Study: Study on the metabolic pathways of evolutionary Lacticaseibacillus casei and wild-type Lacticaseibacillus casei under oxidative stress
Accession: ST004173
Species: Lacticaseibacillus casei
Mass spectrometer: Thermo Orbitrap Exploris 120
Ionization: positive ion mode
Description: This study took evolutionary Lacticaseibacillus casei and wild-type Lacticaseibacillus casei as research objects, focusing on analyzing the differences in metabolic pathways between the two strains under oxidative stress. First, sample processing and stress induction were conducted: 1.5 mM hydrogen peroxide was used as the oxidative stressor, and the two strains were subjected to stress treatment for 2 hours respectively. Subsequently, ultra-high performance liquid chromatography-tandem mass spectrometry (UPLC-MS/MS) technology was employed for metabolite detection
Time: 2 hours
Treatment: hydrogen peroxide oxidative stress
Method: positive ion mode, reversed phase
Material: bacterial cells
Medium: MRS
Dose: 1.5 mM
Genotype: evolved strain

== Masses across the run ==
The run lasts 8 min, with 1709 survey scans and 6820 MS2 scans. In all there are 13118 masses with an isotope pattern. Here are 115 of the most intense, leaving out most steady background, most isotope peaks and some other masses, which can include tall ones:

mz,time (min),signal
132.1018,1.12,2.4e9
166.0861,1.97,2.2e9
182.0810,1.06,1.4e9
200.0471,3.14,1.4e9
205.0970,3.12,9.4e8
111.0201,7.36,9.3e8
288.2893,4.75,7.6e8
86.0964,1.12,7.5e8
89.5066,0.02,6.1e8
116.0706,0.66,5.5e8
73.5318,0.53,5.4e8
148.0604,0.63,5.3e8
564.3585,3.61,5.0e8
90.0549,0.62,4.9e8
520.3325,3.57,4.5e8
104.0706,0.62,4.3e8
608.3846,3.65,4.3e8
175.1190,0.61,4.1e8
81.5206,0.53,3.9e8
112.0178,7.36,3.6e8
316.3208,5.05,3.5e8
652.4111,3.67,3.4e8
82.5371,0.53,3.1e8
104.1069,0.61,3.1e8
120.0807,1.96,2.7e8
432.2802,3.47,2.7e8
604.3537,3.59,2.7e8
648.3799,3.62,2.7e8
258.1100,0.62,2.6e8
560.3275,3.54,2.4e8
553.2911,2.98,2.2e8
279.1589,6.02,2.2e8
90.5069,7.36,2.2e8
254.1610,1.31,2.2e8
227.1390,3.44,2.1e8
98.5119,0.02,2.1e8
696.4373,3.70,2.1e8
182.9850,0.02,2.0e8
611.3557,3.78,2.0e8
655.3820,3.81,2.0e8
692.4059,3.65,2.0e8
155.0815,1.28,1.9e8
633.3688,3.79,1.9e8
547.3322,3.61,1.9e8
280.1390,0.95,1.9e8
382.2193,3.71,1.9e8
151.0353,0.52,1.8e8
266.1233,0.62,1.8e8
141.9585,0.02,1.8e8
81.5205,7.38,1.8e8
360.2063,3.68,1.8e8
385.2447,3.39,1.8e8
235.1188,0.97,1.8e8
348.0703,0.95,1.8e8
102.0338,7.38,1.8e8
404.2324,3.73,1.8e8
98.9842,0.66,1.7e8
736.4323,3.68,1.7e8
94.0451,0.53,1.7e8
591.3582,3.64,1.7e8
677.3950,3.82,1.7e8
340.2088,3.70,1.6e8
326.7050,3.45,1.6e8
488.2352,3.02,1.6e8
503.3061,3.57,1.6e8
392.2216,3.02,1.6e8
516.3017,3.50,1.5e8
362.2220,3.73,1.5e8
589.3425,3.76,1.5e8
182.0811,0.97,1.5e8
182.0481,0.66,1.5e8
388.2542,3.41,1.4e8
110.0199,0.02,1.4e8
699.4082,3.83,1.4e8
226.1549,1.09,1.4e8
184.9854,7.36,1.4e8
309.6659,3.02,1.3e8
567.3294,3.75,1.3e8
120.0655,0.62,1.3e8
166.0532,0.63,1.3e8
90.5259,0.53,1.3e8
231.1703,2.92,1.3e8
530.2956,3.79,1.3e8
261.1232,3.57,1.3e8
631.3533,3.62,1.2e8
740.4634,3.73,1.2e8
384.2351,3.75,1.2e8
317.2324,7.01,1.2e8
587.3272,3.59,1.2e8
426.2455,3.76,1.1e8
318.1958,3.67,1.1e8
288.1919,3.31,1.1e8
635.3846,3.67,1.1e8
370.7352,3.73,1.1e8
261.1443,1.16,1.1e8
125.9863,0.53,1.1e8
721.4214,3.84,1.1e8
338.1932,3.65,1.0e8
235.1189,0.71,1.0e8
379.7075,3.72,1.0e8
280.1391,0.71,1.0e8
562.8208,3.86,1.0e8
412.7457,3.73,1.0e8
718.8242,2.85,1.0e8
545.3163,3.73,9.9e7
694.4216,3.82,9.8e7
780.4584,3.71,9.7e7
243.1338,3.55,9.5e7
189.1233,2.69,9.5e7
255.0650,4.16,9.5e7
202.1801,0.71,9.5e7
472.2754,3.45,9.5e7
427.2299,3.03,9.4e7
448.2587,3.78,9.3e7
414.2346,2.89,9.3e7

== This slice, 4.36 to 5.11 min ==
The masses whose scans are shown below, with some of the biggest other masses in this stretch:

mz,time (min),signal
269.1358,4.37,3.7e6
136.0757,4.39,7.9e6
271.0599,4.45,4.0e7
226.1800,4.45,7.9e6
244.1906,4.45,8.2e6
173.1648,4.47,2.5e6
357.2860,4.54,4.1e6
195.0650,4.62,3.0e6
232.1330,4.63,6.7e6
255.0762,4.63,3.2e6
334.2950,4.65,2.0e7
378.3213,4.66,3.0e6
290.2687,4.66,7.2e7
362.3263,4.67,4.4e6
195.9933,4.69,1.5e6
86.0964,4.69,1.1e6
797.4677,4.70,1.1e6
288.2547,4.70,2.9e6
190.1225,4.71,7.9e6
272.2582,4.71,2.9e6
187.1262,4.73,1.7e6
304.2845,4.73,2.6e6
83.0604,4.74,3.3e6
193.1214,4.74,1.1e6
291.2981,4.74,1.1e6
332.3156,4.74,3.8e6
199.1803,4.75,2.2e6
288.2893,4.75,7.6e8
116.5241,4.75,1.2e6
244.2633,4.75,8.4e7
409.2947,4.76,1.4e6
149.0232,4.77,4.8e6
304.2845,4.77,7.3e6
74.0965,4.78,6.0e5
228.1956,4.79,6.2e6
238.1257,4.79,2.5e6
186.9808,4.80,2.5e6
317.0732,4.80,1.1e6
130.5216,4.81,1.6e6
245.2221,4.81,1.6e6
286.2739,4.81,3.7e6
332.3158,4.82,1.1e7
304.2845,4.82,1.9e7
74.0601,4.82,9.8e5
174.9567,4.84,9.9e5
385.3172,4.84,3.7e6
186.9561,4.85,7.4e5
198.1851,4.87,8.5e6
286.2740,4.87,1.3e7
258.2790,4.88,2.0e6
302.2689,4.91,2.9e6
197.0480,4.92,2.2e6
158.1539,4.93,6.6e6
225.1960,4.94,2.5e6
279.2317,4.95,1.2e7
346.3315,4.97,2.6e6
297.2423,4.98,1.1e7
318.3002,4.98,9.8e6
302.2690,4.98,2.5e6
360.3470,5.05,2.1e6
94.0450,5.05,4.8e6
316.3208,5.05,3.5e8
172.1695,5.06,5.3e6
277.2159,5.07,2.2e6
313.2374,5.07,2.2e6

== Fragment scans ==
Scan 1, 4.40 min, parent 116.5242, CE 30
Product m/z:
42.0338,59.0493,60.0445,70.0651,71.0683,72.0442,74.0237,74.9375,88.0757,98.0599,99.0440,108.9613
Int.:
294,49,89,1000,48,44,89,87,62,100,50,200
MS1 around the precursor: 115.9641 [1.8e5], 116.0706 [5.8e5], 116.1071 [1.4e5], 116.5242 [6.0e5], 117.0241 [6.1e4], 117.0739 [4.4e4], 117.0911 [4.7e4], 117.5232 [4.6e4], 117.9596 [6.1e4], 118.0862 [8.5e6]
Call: Formula: undetermined. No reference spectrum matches. The spectrum may be mixed.

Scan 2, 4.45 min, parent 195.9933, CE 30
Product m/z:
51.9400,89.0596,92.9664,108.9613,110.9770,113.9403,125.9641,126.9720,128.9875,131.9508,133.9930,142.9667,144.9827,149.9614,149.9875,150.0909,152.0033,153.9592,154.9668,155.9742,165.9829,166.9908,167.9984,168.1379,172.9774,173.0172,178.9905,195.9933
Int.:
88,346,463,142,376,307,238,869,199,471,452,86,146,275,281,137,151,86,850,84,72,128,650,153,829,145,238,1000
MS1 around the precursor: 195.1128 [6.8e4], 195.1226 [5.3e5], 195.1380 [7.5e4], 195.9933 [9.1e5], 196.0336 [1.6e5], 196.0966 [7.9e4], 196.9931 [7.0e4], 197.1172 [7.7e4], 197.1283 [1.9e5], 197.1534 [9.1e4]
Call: Reads as inorganic or metal-containing ion.

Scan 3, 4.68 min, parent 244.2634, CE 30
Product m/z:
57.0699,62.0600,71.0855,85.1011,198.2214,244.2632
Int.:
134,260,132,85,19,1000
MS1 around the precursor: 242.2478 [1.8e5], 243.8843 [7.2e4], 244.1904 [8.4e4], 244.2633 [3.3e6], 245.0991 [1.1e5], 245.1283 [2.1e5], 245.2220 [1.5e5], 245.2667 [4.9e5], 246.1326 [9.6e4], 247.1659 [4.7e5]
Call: Ion formula C15H34NO+; adduct and structure open.
Peak formulas, by exact mass: 57.0699 C4H9+; 62.0600 C2H8NO+; 71.0855 C5H11+; 85.1011 C6H13+; 198.2214 C13H28N+ (C2H6O lost); 244.2632 C15H34NO+ precursor

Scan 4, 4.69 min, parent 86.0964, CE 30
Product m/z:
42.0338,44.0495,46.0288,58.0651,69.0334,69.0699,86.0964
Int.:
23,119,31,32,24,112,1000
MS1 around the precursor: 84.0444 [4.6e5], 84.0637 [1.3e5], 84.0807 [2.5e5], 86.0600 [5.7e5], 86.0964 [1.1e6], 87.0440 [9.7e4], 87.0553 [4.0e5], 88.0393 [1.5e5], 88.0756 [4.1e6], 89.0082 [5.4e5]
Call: Ion formula C5H12N+; adduct and structure open.
Peak formulas, by exact mass: 42.0338 C2H4N+ (C3H8 lost); 44.0495 C2H6N+ (C3H6 lost); 58.0651 C3H8N+ (C2H4 lost); 69.0699 C5H9+ (NH3 lost); 86.0964 C5H12N+ precursor

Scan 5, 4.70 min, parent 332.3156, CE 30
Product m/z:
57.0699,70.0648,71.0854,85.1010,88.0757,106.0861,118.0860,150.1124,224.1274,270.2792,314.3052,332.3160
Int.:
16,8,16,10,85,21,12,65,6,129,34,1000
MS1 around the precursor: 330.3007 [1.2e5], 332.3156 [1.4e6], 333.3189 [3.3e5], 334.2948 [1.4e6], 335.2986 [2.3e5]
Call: C19H42NO3+; most likely C19H41NO3 as [M+H]+. No structure assigned. Likely class: Organonitrogen compounds.
Ranked candidates: CCCCCCCCCCCCCN(CCO)CCOCCO as [M+H]+ (in silico), p=19%; tris(2-hydroxyethyl)-tridecylazanium, CCCCCCCCCCCCC[N+](CCO)(CCO)CCO as [M]+, p=8%; none of these, p=73%
Peak formulas, by exact mass: 57.0699 C4H9+; 70.0648 C4H8N+; 71.0854 C5H11+; 85.1010 C6H13+; 88.0757 C4H10NO+; 106.0861 C4H12NO2+; 118.0860 C5H12NO2+; 150.1124 C6H16NO3+; 270.2792 C17H36NO+ (C2H6O2 lost); 314.3052 C19H40NO2+ (H2O lost); 332.3160 C19H42NO3+ precursor

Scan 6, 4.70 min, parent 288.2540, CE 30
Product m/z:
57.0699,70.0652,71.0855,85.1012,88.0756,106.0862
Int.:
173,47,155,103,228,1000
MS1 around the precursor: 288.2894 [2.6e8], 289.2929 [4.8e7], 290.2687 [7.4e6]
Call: Level 2: Lauryl diethanolamide | C16H33NO3 | [M+H]+ | CCCCCCCCCCCC(=O)N(CCO)CCO The spectrum does not place double bonds or branches.
Peak formulas, by exact mass: 57.0699 C4H9+; 70.0652 C4H8N+; 71.0855 C5H11+; 85.1012 C6H13+; 88.0756 C4H10NO+; 106.0862 C4H12NO2+

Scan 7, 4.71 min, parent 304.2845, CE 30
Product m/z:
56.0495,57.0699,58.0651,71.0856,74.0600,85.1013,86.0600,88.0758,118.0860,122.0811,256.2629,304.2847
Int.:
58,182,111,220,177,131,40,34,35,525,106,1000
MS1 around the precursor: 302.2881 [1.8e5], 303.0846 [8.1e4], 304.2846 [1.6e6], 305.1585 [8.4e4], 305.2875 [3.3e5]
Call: Ion formula C17H38NO3+; adduct and structure open.
Peak formulas, by exact mass: 56.0495 C3H6N+; 57.0699 C4H9+; 58.0651 C3H8N+; 71.0856 C5H11+; 74.0600 C3H8NO+; 85.1013 C6H13+; 86.0600 C4H8NO+; 88.0758 C4H10NO+; 118.0860 C5H12NO2+; 122.0811 C4H12NO3+; 256.2629 C16H34NO+ (CH4O2 lost); 304.2847 C17H38NO3+ precursor

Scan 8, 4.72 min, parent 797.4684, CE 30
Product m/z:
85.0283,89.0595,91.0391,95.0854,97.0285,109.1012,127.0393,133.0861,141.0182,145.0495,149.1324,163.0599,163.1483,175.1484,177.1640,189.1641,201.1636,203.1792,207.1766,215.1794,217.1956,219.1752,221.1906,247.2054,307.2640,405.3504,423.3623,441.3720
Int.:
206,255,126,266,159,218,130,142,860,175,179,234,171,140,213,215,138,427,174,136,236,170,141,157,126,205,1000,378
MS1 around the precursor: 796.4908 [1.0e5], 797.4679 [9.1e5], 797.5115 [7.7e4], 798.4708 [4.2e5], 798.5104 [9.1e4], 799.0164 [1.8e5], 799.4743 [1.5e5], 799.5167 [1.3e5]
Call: [M+H]+ of C42H68O14; a weak lead is Soyasaponin III, CC1(C)CC(O)C2(C)CCC3(C)C(=CCC4C5(C)CCC(OC6OC(C(=O)O)C(O)C(O)C6OC6OC(CO)C(O)C(O)C6O)C(C)(CO)C5CCC43C)C2C1 or something close to it.
Ranked candidates for C42H68O14 [M+H]+: Soyasaponin III, CC1(C)CC(O)C2(C)CCC3(C)C(=CCC4C5(C)CCC(OC6OC(C(=O)O)C(O)C(O)C6OC6OC(CO)C(O)C(O)C6O)C(C)(CO)C5CCC43C)C2C1, p=29%; none of these, p=71%
Peak formulas, by exact mass: 85.0283 C4H5O2+; 89.0595 C4H9O2+; 91.0391 C3H7O3+; 95.0854 C7H11+; 97.0285 C5H5O2+; 109.1012 C8H13+; 127.0393 C6H7O3+; 133.0861 C6H13O3+; 141.0182 C6H5O4+; 145.0495 C6H9O4+; 149.1324 C11H17+; 163.0599 C6H11O5+; 163.1483 C12H19+; 175.1484 C13H19+; 177.1640 C13H21+; 189.1641 C14H21+; 201.1636 C15H21+; 203.1792 C15H23+; 215.1794 C16H23+; 217.1956 C16H25+; 221.1906 C15H25O+; 247.2054 C17H27O+; 405.3504 C30H45+; 423.3623 C30H47O+; 441.3720 C30H49O2+

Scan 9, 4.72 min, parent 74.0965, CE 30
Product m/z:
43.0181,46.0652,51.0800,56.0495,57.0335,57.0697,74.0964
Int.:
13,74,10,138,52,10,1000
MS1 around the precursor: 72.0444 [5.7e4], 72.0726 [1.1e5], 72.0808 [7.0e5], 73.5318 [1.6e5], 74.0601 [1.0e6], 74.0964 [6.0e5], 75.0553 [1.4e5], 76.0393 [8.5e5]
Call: Ion formula C4H12N+; adduct and structure open. The spectrum may be mixed.

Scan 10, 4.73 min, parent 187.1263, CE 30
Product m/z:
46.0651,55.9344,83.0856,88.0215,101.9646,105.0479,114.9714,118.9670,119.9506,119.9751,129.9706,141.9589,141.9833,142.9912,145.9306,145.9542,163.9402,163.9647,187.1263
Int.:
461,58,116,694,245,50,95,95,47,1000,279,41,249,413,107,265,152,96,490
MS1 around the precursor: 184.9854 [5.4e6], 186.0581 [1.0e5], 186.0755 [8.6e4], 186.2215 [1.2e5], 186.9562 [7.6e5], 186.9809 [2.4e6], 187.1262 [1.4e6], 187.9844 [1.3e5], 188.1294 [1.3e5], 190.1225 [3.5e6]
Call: Best ion formula, uncertain: C9H19N2S+. The call may need more than this one scan. Much of the strong signal is not assigned to this ion. The spectrum may be mixed.

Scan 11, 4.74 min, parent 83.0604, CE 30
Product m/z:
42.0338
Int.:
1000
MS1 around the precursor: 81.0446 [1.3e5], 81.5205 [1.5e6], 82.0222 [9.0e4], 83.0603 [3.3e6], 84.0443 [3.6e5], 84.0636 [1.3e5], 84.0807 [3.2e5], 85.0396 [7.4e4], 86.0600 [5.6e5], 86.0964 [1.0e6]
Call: Ion formula C4H7N2+; adduct and structure open.
Peak formulas, by exact mass: 42.0338 C2H4N+ (C2H3N lost)

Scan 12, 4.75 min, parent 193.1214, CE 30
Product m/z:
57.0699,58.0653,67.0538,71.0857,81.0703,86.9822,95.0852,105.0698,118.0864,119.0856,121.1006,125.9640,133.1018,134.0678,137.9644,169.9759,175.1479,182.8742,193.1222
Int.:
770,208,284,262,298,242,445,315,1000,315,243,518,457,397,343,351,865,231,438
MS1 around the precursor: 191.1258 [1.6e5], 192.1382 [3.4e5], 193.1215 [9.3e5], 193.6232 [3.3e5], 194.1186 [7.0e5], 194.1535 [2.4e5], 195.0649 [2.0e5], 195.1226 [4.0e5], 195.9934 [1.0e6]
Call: Best ion formula, uncertain: C12H17O2+.

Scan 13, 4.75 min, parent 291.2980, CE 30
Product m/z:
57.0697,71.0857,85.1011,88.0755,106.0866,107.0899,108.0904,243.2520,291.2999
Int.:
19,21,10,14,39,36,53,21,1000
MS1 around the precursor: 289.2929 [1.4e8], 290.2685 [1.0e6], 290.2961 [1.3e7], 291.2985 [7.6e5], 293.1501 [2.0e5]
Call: Low-mass fragments fit 88.0755 C4H10NO+, 85.1011 C6H13+, 71.0857 C5H11+, 57.0697 C4H9+. Formula: undetermined. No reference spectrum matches.

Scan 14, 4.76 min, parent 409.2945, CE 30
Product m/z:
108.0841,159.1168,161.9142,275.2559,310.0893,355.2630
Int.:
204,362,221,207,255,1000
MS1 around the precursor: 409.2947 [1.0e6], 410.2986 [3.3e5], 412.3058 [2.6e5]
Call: C24H41O5+; most likely C24H40O5 as [M+H]+. No structure assigned. Likely class: Steroids and steroid derivatives.
Ranked candidates for C24H40O5 [M+H]+: cholic acid, CC(CCC(=O)O)C1CCC2C3C(O)CC4CC(O)CCC4(C)C3CC(O)C12C, p=15%; none of these, p=85%
Peak formulas, by exact mass: 159.1168 C12H15+; 355.2630 C24H35O2+ (3 H2O lost)

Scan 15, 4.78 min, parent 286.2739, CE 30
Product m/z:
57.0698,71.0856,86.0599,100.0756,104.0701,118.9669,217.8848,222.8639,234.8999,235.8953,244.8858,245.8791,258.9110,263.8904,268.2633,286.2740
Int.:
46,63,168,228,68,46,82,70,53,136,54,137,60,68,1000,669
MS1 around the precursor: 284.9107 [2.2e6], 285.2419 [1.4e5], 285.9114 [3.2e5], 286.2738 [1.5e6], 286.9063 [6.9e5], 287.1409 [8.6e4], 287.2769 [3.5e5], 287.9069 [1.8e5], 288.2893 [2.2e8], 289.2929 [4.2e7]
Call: Ion formula C17H36NO2+; adduct and structure open. This scan alone may not settle the call.
Peak formulas, by exact mass: 57.0698 C4H9+; 71.0856 C5H11+; 86.0599 C4H8NO+; 100.0756 C5H10NO+; 104.0701 C4H10NO2+; 268.2633 C17H34NO+ (H2O lost); 286.2740 C17H36NO2+ precursor

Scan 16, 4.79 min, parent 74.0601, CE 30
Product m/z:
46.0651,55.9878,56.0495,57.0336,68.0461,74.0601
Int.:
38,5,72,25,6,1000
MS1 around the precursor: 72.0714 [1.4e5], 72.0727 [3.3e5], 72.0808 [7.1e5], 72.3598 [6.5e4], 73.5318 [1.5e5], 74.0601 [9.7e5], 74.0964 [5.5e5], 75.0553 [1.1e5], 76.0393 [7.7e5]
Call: C3H8NO+; most likely C3H7NO as [M+H]+. No structure assigned.
Ranked candidates for C3H7NO [M+H]+: Aminoacetone, CC(=O)CN, p=24%; Propanamide, CCC(N)=O, p=9%; 2-aminoprop-2-en-1-ol, C=C(N)CO, p=3%; none of these, p=64%
Peak formulas, by exact mass: 46.0651 C2H8N+ (CO lost); 56.0495 C3H6N+ (H2O lost); 57.0336 C3H5O+ (NH3 lost); 74.0601 C3H8NO+ precursor

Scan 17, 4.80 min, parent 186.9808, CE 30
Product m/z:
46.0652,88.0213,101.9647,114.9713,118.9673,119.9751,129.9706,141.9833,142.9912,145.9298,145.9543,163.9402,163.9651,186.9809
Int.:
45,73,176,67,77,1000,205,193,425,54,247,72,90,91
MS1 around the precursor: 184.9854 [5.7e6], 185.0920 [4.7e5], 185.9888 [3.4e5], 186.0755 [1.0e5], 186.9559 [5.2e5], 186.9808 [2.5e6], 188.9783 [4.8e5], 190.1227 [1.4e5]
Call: Reads as inorganic or metal-containing ion.

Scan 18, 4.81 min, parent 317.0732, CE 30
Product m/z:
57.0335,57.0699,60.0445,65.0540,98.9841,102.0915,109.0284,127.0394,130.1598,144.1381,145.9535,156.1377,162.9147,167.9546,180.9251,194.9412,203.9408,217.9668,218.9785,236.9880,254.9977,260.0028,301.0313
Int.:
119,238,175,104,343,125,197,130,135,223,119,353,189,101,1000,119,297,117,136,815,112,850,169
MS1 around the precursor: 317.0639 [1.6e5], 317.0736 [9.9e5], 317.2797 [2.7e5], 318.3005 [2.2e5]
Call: Low-mass fragments fit 127.0394 C6H7O3+, 109.0284 C6H5O2+, 102.0915 C5H12NO+, 60.0445 C2H6NO+, 57.0699 C4H9+, 57.0335 C3H5O+. Formula: undetermined. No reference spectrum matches.

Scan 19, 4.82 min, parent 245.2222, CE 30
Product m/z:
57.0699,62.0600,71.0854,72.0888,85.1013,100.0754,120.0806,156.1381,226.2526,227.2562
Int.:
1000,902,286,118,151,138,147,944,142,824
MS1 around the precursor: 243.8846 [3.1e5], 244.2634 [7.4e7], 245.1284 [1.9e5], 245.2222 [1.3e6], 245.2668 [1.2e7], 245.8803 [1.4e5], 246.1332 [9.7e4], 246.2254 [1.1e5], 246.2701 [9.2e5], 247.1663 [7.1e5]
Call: Best ion formula, uncertain: C13H29N2O2+. This scan alone may not settle the call. The spectrum may be mixed.
Ranked candidates for C13H28N2O2 [M+H]+: 2-amino-N-hexyl-N-(2-hydroxyethyl)-3-methylbutanamide, CCCCCCN(CCO)C(=O)C(N)C(C)C, p=10%; none of these, p=90%
Peak formulas, by exact mass: 57.0699 C4H9+; 62.0600 C2H8NO+; 71.0854 C5H11+; 85.1013 C6H13+; 100.0754 C5H10NO+; 120.0806 C8H10N+; 156.1381 C9H18NO+ (C4H11NO lost)

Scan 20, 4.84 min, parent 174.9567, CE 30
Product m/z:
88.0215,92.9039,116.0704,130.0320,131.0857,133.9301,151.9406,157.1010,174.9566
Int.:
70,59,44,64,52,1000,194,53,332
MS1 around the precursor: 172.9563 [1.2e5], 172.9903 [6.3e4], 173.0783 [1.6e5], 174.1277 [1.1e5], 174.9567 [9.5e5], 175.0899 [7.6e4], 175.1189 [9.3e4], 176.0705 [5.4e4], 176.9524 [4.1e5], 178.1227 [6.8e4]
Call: Reads as inorganic or metal-containing ion.

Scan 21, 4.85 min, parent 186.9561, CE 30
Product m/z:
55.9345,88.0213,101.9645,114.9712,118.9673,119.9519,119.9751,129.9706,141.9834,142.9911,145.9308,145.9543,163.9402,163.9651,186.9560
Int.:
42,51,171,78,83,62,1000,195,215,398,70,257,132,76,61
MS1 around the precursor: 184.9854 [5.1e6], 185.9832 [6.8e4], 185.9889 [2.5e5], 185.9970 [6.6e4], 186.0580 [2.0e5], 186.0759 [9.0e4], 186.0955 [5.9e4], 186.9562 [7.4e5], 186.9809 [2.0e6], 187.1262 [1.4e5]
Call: Reads as inorganic or metal-containing ion. The spectrum may be mixed.

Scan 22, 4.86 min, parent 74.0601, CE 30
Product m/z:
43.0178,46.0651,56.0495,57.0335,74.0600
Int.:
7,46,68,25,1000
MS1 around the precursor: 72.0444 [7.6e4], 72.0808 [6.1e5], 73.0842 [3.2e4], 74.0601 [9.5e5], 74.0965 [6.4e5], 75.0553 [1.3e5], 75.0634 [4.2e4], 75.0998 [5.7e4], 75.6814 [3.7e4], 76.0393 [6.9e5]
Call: C3H8NO+; most likely C3H7NO as [M+H]+. No structure assigned.
Ranked candidates for C3H7NO [M+H]+: Aminoacetone, CC(=O)CN, p=24%; Propanamide, CCC(N)=O, p=9%; 2-aminoprop-2-en-1-ol, C=C(N)CO, p=3%; none of these, p=64%
Peak formulas, by exact mass: 43.0178 C2H3O+ (CH5N lost); 46.0651 C2H8N+ (CO lost); 56.0495 C3H6N+ (H2O lost); 57.0335 C3H5O+ (NH3 lost); 74.0600 C3H8NO+ precursor

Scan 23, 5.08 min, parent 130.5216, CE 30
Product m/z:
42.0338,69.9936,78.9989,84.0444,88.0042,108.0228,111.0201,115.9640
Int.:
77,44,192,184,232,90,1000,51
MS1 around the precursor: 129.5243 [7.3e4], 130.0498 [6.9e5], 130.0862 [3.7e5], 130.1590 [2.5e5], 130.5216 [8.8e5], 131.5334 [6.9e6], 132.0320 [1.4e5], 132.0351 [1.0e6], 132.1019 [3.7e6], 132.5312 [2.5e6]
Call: Formula: undetermined. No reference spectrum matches. The spectrum may be mixed.

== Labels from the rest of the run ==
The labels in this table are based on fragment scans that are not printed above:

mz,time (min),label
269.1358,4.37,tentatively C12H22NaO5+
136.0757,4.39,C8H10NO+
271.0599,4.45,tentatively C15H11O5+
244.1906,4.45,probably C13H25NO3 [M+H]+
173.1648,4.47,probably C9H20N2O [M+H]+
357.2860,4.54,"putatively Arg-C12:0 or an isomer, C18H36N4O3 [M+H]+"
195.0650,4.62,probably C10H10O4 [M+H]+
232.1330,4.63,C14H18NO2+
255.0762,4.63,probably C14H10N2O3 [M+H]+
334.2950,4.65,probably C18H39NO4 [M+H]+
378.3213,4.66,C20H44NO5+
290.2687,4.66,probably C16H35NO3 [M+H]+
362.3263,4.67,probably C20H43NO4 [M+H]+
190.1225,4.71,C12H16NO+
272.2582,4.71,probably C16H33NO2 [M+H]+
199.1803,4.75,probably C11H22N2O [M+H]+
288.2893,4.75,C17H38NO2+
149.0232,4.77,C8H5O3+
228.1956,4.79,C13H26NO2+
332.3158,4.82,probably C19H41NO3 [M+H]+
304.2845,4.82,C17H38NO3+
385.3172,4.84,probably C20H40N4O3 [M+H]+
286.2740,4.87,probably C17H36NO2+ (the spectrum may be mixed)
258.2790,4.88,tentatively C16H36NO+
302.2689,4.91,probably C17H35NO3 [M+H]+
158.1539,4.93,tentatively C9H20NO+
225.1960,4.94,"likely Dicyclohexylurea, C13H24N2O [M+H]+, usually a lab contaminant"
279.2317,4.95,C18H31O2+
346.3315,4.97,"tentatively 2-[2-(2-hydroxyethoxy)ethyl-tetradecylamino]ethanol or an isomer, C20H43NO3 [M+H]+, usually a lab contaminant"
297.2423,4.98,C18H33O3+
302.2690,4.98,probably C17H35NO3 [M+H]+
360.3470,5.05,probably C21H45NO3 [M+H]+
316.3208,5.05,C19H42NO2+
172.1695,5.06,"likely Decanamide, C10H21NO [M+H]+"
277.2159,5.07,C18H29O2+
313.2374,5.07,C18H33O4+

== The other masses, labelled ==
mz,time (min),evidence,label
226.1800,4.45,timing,probably [M+H-H2O]+ of the molecule that gives 244.1906 (C13H25NO3)
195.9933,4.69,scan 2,probably an inorganic or metal-containing ion
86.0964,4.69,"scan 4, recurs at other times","C5H12N+ (perhaps background, or a peak's tail)"
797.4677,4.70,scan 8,"tentatively Soyasaponin III or an isomer, C42H68O14 [M+H]+"
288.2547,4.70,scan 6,"putatively Lauryl diethanolamide or an isomer, C16H33NO3 [M+H]+, usually a lab contaminant"
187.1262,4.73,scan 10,tentatively C9H19N2S+ (the spectrum may be mixed)
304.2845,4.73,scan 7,C17H38NO3+
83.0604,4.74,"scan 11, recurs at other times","C4H7N2+ (perhaps background, or a peak's tail)"
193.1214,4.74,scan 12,tentatively C12H17O2+
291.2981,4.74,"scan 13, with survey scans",probably an isotope peak of 288.2893
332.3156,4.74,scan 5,probably C19H41NO3 [M+H]+
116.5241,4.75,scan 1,unknown
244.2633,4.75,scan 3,C15H34NO+
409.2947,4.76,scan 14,probably C24H40O5 [M+H]+
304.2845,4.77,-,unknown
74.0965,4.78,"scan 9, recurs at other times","probably C4H12N+ (the spectrum may be mixed) (perhaps background, or a peak's tail)"
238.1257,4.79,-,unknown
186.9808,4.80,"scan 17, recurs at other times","probably an inorganic or metal-containing ion (perhaps background, or a peak's tail)"
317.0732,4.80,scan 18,unknown
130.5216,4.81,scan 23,unknown
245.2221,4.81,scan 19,tentatively C13H29N2O2+ (the spectrum may be mixed)
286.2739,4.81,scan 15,probably C17H36NO2+
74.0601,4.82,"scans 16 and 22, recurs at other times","probably C3H7NO [M+H]+ (perhaps background, or a peak's tail)"
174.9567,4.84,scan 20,probably an inorganic or metal-containing ion
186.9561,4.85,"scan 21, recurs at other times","probably an inorganic or metal-containing ion (perhaps background, or a peak's tail)"
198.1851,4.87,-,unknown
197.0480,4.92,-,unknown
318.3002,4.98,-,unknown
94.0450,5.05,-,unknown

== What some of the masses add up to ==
- At 4.45 min, 2 masses probably come from one molecule, C13H25NO3: 244.1906 [M+H]+ and 226.1800 [M+H-H2O]+.